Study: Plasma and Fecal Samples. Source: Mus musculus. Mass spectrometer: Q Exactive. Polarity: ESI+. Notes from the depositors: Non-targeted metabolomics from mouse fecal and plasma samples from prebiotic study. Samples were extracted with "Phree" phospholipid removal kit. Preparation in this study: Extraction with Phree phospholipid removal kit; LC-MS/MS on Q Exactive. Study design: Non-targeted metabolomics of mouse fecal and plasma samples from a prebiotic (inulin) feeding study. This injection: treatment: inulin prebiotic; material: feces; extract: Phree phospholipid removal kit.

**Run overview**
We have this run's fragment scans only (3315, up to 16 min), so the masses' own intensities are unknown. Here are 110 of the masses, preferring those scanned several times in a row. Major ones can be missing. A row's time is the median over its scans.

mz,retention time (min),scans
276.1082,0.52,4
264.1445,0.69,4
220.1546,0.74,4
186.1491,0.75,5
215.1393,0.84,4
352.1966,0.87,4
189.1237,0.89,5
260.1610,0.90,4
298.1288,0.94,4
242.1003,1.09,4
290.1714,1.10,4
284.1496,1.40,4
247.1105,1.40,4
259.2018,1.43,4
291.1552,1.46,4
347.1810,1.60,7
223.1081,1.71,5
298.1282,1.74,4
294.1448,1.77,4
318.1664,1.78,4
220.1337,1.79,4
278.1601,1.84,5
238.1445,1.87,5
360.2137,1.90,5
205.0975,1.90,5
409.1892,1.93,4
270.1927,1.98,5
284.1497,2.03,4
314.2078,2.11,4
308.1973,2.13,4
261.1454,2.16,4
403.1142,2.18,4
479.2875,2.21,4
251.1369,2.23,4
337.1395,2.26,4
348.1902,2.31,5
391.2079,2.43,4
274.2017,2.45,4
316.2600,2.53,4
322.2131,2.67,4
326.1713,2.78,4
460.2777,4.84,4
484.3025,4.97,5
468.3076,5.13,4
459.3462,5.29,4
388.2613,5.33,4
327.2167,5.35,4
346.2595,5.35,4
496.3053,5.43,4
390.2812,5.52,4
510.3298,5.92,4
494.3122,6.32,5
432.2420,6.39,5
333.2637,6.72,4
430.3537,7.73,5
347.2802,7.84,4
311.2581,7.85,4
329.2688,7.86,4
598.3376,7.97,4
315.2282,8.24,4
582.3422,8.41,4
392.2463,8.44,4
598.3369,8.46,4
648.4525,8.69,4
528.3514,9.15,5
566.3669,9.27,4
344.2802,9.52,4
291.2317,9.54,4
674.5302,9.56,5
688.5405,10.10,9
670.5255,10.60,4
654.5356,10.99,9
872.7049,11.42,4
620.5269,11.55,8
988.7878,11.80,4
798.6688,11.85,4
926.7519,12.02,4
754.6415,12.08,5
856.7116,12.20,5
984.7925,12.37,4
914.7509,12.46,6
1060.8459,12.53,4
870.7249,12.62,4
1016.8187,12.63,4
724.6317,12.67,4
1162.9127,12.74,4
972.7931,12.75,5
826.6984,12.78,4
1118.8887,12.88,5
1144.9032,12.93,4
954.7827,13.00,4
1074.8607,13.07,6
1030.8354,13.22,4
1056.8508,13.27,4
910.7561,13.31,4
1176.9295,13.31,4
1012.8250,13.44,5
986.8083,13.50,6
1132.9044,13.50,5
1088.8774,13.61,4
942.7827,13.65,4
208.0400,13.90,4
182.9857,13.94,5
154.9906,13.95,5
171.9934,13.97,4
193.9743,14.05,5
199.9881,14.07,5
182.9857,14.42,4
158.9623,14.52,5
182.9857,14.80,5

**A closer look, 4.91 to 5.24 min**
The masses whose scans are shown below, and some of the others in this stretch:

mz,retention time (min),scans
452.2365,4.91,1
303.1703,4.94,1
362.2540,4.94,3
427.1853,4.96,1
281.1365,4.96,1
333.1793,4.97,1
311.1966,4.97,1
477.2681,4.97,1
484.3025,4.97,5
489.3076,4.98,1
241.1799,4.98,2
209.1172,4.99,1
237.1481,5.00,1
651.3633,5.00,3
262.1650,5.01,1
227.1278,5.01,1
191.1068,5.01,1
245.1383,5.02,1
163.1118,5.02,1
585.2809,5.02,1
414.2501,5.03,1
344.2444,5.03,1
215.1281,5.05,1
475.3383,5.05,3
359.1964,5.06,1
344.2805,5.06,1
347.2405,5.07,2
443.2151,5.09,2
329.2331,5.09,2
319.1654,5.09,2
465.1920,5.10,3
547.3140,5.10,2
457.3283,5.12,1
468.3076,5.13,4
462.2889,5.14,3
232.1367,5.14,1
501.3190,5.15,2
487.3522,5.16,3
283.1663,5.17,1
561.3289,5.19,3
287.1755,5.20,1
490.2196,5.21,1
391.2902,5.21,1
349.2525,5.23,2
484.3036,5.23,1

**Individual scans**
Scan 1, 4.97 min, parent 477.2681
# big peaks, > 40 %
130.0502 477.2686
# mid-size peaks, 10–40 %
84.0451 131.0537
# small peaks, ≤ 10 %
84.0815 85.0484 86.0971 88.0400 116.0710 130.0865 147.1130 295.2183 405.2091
Small ions: 147.1130 C6H15N2O2+, 130.0865 C6H12NO2+, 130.0502 C5H8NO3+, 84.0815 C5H10N+, 84.0451 C4H6NO+.

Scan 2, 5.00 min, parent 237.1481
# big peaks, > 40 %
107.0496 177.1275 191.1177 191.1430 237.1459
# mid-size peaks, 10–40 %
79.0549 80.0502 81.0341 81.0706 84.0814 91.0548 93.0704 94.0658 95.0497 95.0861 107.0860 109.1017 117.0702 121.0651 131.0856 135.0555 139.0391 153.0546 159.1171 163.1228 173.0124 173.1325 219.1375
Neutral losses: H2O to 219.1375, CH2O2 to 191.1430, C2H4O2 to 177.1275, CH2O2 + H2O to 173.1325. Small ions: 139.0391 C7H7O3+, 107.0496 C7H7O+, 95.0861 C7H11+, 93.0704 C7H9+, 84.0814 C5H10N+.

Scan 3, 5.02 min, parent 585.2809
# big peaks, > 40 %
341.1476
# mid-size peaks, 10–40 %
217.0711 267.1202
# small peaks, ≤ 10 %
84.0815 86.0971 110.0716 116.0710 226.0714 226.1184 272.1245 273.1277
Small ions: 116.0710 C5H10NO2+, 86.0971 C5H12N+.

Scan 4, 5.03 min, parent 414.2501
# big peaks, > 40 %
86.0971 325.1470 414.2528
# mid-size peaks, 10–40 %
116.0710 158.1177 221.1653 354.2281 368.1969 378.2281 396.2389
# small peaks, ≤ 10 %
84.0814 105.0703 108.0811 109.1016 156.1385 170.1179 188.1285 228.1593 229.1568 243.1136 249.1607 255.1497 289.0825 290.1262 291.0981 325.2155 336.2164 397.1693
Small ions: 170.1179 C9H16NO2+, 158.1177 C8H16NO2+, 116.0710 C5H10NO2+, 86.0971 C5H12N+, 84.0814 C5H10N+.

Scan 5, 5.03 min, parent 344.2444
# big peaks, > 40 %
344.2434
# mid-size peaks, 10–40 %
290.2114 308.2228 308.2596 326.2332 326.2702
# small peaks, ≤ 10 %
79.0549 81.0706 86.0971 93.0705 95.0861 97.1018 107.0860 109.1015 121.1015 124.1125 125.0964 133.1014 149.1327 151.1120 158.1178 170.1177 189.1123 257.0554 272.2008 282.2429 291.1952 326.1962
Fragment formulas: 326.2332 C18H32NO4+, 308.2228 C18H30NO3+, 290.2114 C18H28NO2+, 125.0964 C8H13O+, 95.0861 C7H11+, 86.0971 C5H12N+. The ion is C18H34NO5+.

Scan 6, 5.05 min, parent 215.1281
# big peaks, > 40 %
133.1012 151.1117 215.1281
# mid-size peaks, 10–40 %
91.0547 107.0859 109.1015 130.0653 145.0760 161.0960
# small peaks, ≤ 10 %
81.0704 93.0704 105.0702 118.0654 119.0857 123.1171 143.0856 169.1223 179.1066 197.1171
Fragments: 161.0960 C11H13O+, 151.1117 C10H15O+, 133.1012 C10H13+, 109.1015 C8H13+, 107.0859 C8H11+, 91.0547 C7H7+. Tentatively the lipid FA 11:2;O2 (C11H18O4, [M+H]+).

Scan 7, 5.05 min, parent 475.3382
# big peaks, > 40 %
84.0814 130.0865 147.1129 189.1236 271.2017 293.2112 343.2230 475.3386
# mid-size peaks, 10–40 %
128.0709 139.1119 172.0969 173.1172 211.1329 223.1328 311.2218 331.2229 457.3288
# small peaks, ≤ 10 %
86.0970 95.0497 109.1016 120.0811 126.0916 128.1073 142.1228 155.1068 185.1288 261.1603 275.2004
Assigned product ions: 271.2017 C14H27N2O3+, 130.0865 C6H12NO2+, 84.0814 C5H10N+. Best ion formula, uncertain: C24H47N2O7+.

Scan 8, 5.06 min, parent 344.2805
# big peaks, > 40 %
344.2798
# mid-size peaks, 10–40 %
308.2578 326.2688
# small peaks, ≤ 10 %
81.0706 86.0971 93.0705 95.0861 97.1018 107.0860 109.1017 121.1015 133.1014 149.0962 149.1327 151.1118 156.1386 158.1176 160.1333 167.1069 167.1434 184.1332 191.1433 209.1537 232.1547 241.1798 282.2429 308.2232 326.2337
Peaks explained: 326.2688 C19H36NO3+, 282.2429 C17H32NO2+, 149.1327 C11H17+, 86.0971 C5H12N+. Best ion formula, uncertain: C19H38NO4+.

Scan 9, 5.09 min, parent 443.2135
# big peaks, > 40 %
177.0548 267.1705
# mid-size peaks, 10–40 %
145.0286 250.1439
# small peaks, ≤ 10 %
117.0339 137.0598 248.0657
Tentative formulas, best first: C19H31N4O8+, score 0.25.

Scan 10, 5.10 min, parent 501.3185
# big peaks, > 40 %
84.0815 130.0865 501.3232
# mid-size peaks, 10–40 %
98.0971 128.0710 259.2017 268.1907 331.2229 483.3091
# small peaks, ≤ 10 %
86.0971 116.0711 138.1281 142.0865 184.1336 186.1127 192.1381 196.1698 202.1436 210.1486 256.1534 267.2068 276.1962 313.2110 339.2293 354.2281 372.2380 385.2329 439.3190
Tentative formulas, best first: C25H45N2O8+, score 0.66. If right, neutral C25H44N2O8, [M+H]+. Neutral losses: H2O to 483.3091. Small ions: 130.0865 C6H12NO2+, 128.0710 C6H10NO2+, 98.0971 C6H12N+, 86.0971 C5H12N+, 84.0815 C5H10N+.

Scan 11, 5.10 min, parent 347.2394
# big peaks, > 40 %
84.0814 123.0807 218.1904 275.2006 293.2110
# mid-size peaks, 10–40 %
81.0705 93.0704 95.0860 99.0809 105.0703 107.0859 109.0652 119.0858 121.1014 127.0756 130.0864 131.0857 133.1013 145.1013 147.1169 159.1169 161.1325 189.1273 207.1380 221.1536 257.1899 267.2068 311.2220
Small ions: 123.0807 C8H11O+, 109.0652 C7H9O+, 99.0809 C6H11O+, 84.0814 C5H10N+, 81.0705 C6H9+.

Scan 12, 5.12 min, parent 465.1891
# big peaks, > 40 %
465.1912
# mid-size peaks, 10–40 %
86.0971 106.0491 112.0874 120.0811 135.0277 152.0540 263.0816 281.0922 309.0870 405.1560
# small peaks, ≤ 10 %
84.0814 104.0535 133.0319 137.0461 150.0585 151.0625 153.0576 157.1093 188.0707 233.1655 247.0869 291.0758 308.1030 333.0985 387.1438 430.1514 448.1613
Tentative formulas, best first: C23H25N6O5+, score 0.19. Neutral losses: H2O + NH3 to 430.1514, C6H6 to 387.1438. Small ions: 137.0461 C5H5N4O+, 120.0811 C8H10N+, 112.0874 C5H10N3+, 86.0971 C5H12N+, 84.0814 C5H10N+.

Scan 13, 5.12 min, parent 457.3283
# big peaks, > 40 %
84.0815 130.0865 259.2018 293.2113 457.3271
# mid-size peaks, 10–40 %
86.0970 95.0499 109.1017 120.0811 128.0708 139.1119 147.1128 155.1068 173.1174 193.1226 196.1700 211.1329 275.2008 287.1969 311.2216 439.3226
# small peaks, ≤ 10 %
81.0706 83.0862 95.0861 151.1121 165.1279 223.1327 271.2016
Best ion formula, uncertain: C24H45N2O6+. A better scan would help confirm this.

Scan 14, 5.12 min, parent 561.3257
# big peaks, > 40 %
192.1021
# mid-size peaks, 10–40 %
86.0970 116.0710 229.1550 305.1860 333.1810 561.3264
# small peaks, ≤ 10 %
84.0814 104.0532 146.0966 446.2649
Assigned product ions: 333.1810 C18H25N2O4+, 305.1860 C17H25N2O3+, 192.1021 C11H14NO2+. Best ion formula, uncertain: C29H45N4O7+.

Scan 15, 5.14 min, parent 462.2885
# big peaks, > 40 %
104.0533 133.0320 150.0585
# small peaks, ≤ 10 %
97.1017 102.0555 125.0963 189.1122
Best ion formula, uncertain: C23H44NO6S+.

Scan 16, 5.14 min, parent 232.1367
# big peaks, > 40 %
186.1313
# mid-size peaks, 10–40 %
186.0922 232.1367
Tentatively CCCCCC=CCNC(CS)C(=O)O (C11H21NO2S, [M+H]+). Likely class: Carboxylic acids and derivatives.
Candidates for C11H21NO2S [M+H]+, with the chance of each: CCCCCC=CCNC(CS)C(=O)O 0.51; CCC=CCCCNC(CCS)C(=O)O 0.10; not listed 0.39

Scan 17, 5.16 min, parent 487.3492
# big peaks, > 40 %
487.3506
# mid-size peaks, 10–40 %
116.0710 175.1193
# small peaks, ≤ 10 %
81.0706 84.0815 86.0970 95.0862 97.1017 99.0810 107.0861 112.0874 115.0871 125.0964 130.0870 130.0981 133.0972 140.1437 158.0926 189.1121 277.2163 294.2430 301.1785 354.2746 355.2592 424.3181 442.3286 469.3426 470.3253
Tentative formulas, best first: C24H47N4O6+, score 0.79. Under C24H47N4O6+: assigned ions: 294.2430 C18H32NO2+, 175.1193 C6H15N4O2+, 158.0926 C6H12N3O2+, 133.0972 C5H13N2O2+, 116.0710 C5H10NO2+, 115.0871 C5H11N2O+. Neutral losses: CH3NO to 442.3286.

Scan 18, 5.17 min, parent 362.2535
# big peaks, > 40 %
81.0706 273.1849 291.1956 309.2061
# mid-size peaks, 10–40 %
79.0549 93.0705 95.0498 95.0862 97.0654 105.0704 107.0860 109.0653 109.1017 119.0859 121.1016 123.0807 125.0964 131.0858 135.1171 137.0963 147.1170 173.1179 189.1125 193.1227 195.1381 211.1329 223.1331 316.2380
Assigned product ions: 309.2061 C18H29O4+, 291.1956 C18H27O3+, 81.0706 C6H9+. Ion C18H36NO6+, likely [M+NH4]+ of C18H32O6; structure open.
Candidates for C18H32O6 [M+NH4]+, with the chance of each: delta14-10-PhytoF, CCC(O)C=CC1OC(C(O)CCCCCCCC(=O)O)CC1O 0.13; delta14-9-PhytoF, CCC(O)C=CC(O)C1CC(O)C(CCCCCCCC(=O)O)O1 0.09; delta10-13-PhytoF, CCC1OC(C(O)C=CC(O)CCCCCCCC(=O)O)CC1O 0.04; FA 18:2+4O, CCC(O)C1CC(O)C(C=CC(O)CCCCCCCC(=O)O)O1 0.04; not listed 0.70

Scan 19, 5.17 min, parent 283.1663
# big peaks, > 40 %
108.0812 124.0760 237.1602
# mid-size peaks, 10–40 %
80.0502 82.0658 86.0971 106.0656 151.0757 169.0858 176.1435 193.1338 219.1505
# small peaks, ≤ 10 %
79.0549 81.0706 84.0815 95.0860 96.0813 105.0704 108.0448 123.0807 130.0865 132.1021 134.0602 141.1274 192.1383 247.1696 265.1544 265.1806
Best ion formula, uncertain: C14H23N2O4+. Likely class: Carboxylic acids and derivatives.

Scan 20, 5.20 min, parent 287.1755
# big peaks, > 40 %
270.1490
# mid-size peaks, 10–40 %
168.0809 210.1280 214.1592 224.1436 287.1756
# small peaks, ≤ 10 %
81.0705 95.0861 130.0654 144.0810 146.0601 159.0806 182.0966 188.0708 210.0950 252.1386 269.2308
Assigned product ions: 270.1490 C17H20NO2+, 224.1436 C16H18N+, 210.1280 C15H16N+, 168.0809 C12H10N+. [M+H]+ of C17H22N2O2, probably CCCCCC1NC(C(=O)O)Cc2c1[nH]c1ccccc21.
Candidates for C17H22N2O2 [M+H]+, with the chance of each: CCCCCC1NC(C(=O)O)Cc2c1[nH]c1ccccc21 0.70; not listed 0.30

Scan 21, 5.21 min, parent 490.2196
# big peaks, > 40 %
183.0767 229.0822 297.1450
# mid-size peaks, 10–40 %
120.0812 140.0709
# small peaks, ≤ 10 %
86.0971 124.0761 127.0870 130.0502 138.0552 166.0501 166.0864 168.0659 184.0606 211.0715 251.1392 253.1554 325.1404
Small ions: 140.0709 C7H10NO2+, 138.0552 C7H8NO2+, 130.0502 C5H8NO3+, 120.0812 C8H10N+, 86.0971 C5H12N+.

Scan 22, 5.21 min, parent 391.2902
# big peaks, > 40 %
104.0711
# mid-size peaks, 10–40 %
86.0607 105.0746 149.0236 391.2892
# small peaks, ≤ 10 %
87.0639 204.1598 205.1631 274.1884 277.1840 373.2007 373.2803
Tentative formulas, best first: C18H39N4O5+, score 0.40. Small ions: 104.0711 C4H10NO2+, 86.0607 C4H8NO+.

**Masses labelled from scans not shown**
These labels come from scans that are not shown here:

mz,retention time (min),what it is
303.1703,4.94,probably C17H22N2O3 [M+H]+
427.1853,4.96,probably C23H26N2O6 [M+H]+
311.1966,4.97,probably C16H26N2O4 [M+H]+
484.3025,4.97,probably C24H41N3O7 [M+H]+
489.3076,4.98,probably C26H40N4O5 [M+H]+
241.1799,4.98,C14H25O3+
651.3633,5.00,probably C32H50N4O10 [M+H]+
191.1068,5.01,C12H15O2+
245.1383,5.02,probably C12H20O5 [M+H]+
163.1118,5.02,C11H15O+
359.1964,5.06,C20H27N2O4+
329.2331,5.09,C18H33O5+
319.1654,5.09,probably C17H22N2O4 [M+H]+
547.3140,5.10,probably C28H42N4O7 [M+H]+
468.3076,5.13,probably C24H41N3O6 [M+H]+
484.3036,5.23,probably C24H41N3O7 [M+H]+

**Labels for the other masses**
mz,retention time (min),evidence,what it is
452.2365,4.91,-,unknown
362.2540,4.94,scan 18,probably C18H32O6 [M+NH4]+
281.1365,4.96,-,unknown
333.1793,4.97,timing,probably [M+Na]+ of the molecule that gives 311.1966 (C16H26N2O4)
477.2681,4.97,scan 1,unknown
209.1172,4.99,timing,probably [M+H-2H2O]+ of the molecule that gives 245.1383 (C12H20O5)
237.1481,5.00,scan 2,unknown
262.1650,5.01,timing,probably [M+NH4]+ of the molecule that gives 245.1383 (C12H20O5)
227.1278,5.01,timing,probably [M+H-H2O]+ of the molecule that gives 245.1383 (C12H20O5)
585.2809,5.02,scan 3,unknown
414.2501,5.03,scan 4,unknown
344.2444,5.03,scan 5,C18H34NO5+
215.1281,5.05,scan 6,"tentatively FA 11:2;O2, C11H18O4 [M+H]+"
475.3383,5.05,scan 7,tentatively C24H47N2O7+
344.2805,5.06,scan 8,tentatively C19H38NO4+
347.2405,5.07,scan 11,unknown
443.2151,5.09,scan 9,unknown
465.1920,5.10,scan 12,unknown
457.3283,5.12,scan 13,tentatively C24H45N2O6+
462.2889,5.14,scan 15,tentatively C23H44NO6S+
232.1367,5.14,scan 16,"tentatively CCCCCC=CCNC(CS)C(=O)O, C11H21NO2S [M+H]+"
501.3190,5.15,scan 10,unknown
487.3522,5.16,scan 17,unknown
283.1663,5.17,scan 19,tentatively C14H23N2O4+
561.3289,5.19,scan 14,tentatively C29H45N4O7+
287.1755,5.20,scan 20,"likely CCCCCC1NC(C(=O)O)Cc2c1[nH]c1ccccc21, C17H22N2O2 [M+H]+"
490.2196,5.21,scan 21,unknown
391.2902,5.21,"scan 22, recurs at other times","unknown (perhaps background, or a peak's tail)"
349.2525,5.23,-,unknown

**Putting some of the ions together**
- At 4.97 min, 2 masses probably come from one molecule, C16H26N2O4: 311.1966 [M+H]+ and 333.1793 [M+Na]+.
- At 5.02 min, 4 masses probably come from one molecule, C12H20O5: 245.1383 [M+H]+, 262.1650 [M+NH4]+, 227.1278 [M+H-H2O]+ and 209.1172 [M+H-2H2O]+.